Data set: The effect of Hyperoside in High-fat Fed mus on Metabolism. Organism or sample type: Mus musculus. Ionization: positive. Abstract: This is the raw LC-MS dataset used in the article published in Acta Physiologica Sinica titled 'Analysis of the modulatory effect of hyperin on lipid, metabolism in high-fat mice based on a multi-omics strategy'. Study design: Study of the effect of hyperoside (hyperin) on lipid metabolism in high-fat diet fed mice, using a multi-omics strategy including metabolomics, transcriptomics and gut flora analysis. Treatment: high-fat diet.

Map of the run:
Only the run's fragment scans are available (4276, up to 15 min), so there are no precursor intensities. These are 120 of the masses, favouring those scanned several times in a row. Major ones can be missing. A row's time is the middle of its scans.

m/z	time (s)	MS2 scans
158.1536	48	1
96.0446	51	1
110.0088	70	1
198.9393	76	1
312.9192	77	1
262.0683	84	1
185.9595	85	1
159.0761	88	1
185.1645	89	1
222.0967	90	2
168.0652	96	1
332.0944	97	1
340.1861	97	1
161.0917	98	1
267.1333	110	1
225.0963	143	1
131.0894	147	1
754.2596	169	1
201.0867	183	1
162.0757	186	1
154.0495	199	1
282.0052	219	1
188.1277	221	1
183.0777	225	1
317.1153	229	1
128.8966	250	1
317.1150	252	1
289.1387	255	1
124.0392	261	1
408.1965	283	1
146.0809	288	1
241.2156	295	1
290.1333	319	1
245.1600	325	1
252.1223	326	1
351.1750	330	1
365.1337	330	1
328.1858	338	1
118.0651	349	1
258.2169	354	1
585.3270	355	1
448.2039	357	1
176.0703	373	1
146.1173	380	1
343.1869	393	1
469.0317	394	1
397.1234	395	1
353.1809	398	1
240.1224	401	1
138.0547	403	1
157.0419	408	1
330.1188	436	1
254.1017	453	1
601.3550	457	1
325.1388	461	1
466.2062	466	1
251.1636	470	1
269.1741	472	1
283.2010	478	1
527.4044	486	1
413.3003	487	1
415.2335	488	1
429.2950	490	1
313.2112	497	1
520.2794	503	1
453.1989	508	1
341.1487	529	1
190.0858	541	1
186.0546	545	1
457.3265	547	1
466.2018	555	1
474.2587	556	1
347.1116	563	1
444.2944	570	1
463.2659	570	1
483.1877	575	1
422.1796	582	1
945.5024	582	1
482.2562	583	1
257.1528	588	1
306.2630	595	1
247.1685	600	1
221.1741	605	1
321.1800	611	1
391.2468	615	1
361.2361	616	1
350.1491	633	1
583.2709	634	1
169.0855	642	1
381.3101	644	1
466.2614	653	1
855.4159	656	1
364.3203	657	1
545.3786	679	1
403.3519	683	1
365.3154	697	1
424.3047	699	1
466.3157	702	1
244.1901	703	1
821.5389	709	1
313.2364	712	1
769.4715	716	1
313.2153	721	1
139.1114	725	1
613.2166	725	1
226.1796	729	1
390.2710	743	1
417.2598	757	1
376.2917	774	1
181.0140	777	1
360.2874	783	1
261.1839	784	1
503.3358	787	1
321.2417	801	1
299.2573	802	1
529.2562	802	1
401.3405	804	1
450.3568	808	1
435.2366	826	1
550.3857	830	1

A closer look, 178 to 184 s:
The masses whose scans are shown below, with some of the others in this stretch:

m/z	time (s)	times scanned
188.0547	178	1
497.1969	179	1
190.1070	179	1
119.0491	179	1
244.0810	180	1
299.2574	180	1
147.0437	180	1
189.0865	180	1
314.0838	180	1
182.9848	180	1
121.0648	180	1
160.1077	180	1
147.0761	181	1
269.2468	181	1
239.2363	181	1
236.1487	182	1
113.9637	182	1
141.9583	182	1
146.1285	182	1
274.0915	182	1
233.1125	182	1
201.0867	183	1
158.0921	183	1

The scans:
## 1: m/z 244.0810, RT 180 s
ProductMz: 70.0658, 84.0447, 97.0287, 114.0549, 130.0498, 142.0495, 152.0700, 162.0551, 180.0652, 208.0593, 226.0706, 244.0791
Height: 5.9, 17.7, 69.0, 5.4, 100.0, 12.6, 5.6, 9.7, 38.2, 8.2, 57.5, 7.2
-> Likely formula C10H13NO6 ([M+H]+, ion C10H14NO6+). Class: Carboxylic acids and derivatives.
Peaks:
70.0658 C4H8N+ loss of C6H6O6
84.0447 C4H6NO+ loss of C6H8O5
97.0287 C5H5O2+ loss of C5H9NO4
114.0549 C5H8NO2+ loss of C5H6O4
130.0498 C5H8NO3+ loss of C5H6O3
142.0495 C6H8NO3+ loss of C4H6O3
152.0700 C8H10NO2+ loss of C2H4O4
162.0551 C9H8NO2+
180.0652 C9H10NO3+ loss of CH2O2 + H2O
226.0706 C10H12NO5+ loss of H2O
244.0791 precursor

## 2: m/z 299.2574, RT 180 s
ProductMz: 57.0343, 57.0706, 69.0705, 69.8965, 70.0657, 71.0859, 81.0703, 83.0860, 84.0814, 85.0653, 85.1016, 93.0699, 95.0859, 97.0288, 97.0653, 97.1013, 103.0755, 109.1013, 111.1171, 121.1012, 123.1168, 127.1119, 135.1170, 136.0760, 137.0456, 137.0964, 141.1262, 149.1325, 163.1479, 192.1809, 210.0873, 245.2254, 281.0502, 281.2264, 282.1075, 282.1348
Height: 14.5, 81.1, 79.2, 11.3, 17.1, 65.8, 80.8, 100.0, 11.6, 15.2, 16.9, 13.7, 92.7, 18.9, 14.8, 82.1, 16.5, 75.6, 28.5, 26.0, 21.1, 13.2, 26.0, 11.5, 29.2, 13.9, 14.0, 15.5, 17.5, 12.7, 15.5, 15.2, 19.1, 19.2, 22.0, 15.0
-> Neutral losses: 3 H2O to 245.2254. Fragments with one fitting formula: 127.1119 C8H15O+, 123.1168 C9H15+, 111.1171 C8H15+, 109.1013 C8H13+, 103.0755 C5H11O2+, 97.1013 C7H13+, 97.0288 C5H5O2+, 95.0859 C7H11+, 93.0699 C7H9+, 85.1016 C6H13+, 85.0653 C5H9O+, 83.0860 C6H11+, 81.0703 C6H9+, 71.0859 C5H11+.

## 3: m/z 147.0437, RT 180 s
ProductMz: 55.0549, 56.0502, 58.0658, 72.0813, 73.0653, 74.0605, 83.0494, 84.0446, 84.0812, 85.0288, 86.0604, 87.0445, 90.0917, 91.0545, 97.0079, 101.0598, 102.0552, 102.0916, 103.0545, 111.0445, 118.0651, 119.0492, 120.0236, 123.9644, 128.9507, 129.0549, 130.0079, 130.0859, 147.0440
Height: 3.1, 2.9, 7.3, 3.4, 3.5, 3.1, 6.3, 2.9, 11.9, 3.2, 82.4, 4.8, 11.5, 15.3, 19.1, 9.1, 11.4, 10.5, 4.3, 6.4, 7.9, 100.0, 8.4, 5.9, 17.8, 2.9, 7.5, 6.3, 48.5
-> Neutral losses: CO to 119.0492. Fragments with one fitting formula: 111.0445 C6H7O2+, 91.0545 C7H7+, 86.0604 C4H8NO+, 84.0812 C5H10N+, 83.0494 C5H7O+.

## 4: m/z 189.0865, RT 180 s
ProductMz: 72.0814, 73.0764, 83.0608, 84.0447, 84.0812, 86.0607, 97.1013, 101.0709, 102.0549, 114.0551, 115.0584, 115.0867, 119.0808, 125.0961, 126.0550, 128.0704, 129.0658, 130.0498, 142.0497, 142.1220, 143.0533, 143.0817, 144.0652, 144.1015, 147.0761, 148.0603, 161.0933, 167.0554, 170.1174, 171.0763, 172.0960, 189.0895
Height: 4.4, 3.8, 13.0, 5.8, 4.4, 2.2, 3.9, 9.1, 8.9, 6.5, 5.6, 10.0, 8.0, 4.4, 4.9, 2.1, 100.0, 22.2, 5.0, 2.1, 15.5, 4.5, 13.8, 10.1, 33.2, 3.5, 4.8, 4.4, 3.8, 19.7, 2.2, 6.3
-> Likely formula C7H12N2O4 ([M+H]+, ion C7H13N2O4+). Class: Carboxylic acids and derivatives.
Peaks:
72.0814 C4H10N+ loss of C3H3NO4
83.0608 C4H7N2+ loss of C3H6O4
84.0447 C4H6NO+ loss of C3H7NO3
84.0812 C5H10N+ loss of C2H3NO4
101.0709 C4H9N2O+ loss of C3H4O3
102.0549 C4H8NO2+ loss of C3H5NO2
114.0551 C5H8NO2+ loss of C2H5NO2
115.0867 C5H11N2O+ loss of C2H2O3
119.0808 C4H11N2O2+ loss of C3H2O2
126.0550 C6H8NO2+ loss of CH5NO2
129.0658 C5H9N2O2+ loss of C2H4O2
130.0498 C5H8NO3+ loss of C2H5NO
142.0497 C6H8NO3+ loss of CH5NO
143.0817 C6H11N2O2+ loss of CH2O2
144.0652 C6H10NO3+ loss of CH3NO
147.0761 C5H11N2O3+ loss of C2H2O
171.0763 C7H11N2O3+ loss of H2O
Structure candidates for C7H12N2O4 [M+H]+, most likely first:
CC(=O)NC(CCNC=O)C(=O)O (in silico) 0.14
something else 0.86

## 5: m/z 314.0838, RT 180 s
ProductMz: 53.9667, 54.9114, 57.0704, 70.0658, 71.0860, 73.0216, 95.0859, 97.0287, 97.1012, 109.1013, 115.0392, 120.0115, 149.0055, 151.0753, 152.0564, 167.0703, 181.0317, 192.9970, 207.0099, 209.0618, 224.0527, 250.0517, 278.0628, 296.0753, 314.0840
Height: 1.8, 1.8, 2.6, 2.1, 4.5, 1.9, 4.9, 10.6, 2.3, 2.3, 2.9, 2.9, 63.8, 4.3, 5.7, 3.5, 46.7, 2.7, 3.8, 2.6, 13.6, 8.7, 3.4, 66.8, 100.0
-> Fragments with one fitting formula: 97.0287 C5H5O2+, 95.0859 C7H11+, 71.0860 C5H11+.

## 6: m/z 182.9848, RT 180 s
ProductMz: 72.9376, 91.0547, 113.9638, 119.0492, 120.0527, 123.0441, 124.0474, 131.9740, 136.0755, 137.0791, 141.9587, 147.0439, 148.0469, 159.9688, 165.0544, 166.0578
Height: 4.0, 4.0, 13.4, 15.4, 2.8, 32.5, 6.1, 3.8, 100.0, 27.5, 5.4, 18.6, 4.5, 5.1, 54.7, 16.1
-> Unknown.

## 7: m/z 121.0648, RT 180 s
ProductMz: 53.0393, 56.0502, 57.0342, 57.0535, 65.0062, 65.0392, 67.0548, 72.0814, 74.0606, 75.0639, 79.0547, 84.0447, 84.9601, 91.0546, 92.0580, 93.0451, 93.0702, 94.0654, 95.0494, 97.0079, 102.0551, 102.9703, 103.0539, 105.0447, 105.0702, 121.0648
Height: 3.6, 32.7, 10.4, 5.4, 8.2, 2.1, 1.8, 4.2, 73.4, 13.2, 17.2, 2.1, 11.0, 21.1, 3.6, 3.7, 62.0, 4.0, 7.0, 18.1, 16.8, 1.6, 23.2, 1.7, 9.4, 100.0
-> Tentative composition C8H9O+. The call may need more than this one scan.

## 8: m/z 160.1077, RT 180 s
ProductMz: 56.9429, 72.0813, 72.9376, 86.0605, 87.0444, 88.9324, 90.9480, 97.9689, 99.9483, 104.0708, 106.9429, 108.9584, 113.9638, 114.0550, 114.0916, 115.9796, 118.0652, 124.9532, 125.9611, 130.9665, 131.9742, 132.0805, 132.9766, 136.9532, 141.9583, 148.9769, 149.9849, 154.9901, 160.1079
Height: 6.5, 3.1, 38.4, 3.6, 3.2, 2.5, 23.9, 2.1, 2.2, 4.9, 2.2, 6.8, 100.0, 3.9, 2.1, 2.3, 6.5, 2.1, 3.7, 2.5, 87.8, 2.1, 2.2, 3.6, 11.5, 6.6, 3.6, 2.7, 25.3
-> Ion formula C6H14N3O2+; adduct and structure open. Some main peaks are unassigned, so the spectrum may be mixed.

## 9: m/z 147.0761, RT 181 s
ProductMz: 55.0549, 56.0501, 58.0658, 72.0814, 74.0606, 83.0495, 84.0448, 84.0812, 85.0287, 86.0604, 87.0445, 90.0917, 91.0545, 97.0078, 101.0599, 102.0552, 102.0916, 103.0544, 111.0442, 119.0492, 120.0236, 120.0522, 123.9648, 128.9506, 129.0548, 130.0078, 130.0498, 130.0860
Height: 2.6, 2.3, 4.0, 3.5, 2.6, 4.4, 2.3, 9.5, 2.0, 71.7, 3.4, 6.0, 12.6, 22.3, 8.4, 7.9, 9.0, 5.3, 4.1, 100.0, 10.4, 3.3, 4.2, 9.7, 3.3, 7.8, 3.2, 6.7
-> Tentative composition C5H11N2O3+. May be an in-source fragment.

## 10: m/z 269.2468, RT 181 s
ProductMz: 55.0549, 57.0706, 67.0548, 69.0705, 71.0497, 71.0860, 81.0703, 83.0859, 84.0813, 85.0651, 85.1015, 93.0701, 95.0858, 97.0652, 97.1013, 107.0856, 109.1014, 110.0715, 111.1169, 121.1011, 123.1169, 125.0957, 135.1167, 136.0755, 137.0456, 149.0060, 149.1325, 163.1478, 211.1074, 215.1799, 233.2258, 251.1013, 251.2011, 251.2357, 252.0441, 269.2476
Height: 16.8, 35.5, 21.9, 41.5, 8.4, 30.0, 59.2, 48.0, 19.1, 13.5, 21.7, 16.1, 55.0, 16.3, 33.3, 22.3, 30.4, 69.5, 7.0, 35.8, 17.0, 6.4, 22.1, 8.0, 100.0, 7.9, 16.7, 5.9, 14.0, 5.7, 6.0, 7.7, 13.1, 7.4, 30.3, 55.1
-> Fragments with one fitting formula: 125.0957 C8H13O+, 123.1169 C9H15+, 111.1169 C8H15+, 110.0715 C5H8N3+, 109.1014 C8H13+, 97.1013 C7H13+, 97.0652 C6H9O+, 95.0858 C7H11+, 85.1015 C6H13+, 85.0651 C5H9O+, 83.0859 C6H11+, 81.0703 C6H9+.

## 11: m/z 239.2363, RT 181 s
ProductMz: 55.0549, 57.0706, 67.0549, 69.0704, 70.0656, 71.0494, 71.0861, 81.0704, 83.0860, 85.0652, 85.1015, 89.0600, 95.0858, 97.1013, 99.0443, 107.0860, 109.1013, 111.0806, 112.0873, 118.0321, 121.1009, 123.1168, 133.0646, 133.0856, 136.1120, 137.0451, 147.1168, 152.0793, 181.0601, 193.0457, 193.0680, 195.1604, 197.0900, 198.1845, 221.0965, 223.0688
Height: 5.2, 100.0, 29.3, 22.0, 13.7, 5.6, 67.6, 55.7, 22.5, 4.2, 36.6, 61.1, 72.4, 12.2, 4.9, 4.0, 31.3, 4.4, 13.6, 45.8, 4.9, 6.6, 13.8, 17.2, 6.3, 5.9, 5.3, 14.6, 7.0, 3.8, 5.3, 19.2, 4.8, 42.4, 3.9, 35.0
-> Fragments with one fitting formula: 123.1168 C9H15+, 109.1013 C8H13+, 97.1013 C7H13+, 95.0858 C7H11+, 85.1015 C6H13+, 83.0860 C6H11+, 71.0494 C4H7O+.

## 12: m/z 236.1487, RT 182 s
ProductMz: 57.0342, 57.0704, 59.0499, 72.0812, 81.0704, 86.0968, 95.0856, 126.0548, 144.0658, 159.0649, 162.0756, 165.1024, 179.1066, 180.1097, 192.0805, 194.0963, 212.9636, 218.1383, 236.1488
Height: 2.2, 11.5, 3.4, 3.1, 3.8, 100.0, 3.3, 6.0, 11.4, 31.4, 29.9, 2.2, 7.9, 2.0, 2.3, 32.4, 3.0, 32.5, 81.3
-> Likely formula C10H21NO5 ([M+H]+, ion C10H22NO5+).
Peaks:
57.0704 C4H9+ loss of C6H13NO5
86.0968 C5H12N+ loss of C5H10O5
126.0548 C6H8NO2+
159.0649 C7H11O4+
162.0756 C6H12NO4+ loss of C4H10O
218.1383 C10H20NO4+ loss of H2O
236.1488 precursor
Structure candidates for C10H21NO5 [M+H]+, most likely first:
CCC(C)NC(C=O)C(O)C(O)C(O)CO (in silico) 0.12
CC(C)(C)NC(C=O)C(O)C(O)C(O)CO (in silico) 0.04
CCC(C)NCC1OC(O)(CO)C(O)C1O 0.04
something else 0.80

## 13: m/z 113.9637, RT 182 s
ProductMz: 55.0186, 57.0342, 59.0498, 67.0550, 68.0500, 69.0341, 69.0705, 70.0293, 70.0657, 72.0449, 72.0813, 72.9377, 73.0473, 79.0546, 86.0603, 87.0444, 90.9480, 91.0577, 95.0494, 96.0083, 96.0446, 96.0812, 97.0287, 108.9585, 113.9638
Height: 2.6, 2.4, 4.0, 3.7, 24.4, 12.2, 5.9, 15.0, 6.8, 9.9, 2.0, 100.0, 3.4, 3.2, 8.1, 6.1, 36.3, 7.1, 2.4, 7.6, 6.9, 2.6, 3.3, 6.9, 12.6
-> Probably not a sample metabolite as such: iron adduct ion, FeC2H4NO+.

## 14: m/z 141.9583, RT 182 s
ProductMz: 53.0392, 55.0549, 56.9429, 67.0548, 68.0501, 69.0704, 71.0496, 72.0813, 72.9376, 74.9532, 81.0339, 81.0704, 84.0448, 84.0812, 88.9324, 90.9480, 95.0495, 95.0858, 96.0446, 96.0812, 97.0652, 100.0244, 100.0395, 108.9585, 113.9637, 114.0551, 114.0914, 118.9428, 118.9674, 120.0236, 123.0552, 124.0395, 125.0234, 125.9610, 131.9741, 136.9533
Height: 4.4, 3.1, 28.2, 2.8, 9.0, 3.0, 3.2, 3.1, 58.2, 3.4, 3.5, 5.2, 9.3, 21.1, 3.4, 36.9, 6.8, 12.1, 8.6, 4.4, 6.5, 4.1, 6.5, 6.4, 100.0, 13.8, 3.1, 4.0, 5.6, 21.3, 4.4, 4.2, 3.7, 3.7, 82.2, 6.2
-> Reads as inorganic or metal-containing ion.

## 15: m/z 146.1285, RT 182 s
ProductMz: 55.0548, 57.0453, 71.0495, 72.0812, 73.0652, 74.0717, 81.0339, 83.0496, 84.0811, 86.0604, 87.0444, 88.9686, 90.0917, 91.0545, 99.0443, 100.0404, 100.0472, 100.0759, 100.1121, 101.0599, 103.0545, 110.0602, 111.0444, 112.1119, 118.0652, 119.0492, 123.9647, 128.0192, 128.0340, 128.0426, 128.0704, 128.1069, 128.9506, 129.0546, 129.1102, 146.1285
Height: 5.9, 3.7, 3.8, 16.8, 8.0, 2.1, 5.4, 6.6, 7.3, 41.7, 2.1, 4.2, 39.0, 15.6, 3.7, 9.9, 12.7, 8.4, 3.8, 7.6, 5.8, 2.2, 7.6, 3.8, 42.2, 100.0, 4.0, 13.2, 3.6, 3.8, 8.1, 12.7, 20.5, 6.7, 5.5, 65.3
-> Tentative composition C6H16N3O+. The call may need more than this one scan.

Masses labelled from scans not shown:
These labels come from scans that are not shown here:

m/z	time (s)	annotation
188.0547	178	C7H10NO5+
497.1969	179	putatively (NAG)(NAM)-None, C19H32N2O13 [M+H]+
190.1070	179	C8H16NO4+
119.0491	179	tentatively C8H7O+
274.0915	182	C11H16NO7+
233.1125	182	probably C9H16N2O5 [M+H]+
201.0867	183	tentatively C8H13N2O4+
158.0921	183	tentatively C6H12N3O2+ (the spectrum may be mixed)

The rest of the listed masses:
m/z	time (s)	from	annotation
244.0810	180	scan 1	probably C10H13NO6 [M+H]+
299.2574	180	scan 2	no label
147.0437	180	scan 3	no label
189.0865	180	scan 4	probably C7H12N2O4 [M+H]+
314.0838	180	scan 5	no label
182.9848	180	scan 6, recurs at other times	no label (perhaps background, or a peak's tail)
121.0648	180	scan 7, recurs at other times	tentatively C8H9O+ (perhaps background, or a peak's tail)
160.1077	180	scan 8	probably C6H14N3O2+ (the spectrum may be mixed)
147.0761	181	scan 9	tentatively C5H11N2O3+
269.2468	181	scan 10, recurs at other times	no label (perhaps background, or a peak's tail)
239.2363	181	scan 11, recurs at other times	no label (perhaps background, or a peak's tail)
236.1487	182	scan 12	probably C10H21NO5 [M+H]+
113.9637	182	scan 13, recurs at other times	probably an iron adduct ion (perhaps background, or a peak's tail)
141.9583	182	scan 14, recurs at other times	probably an inorganic or metal-containing ion (perhaps background, or a peak's tail)
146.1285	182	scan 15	tentatively C6H16N3O+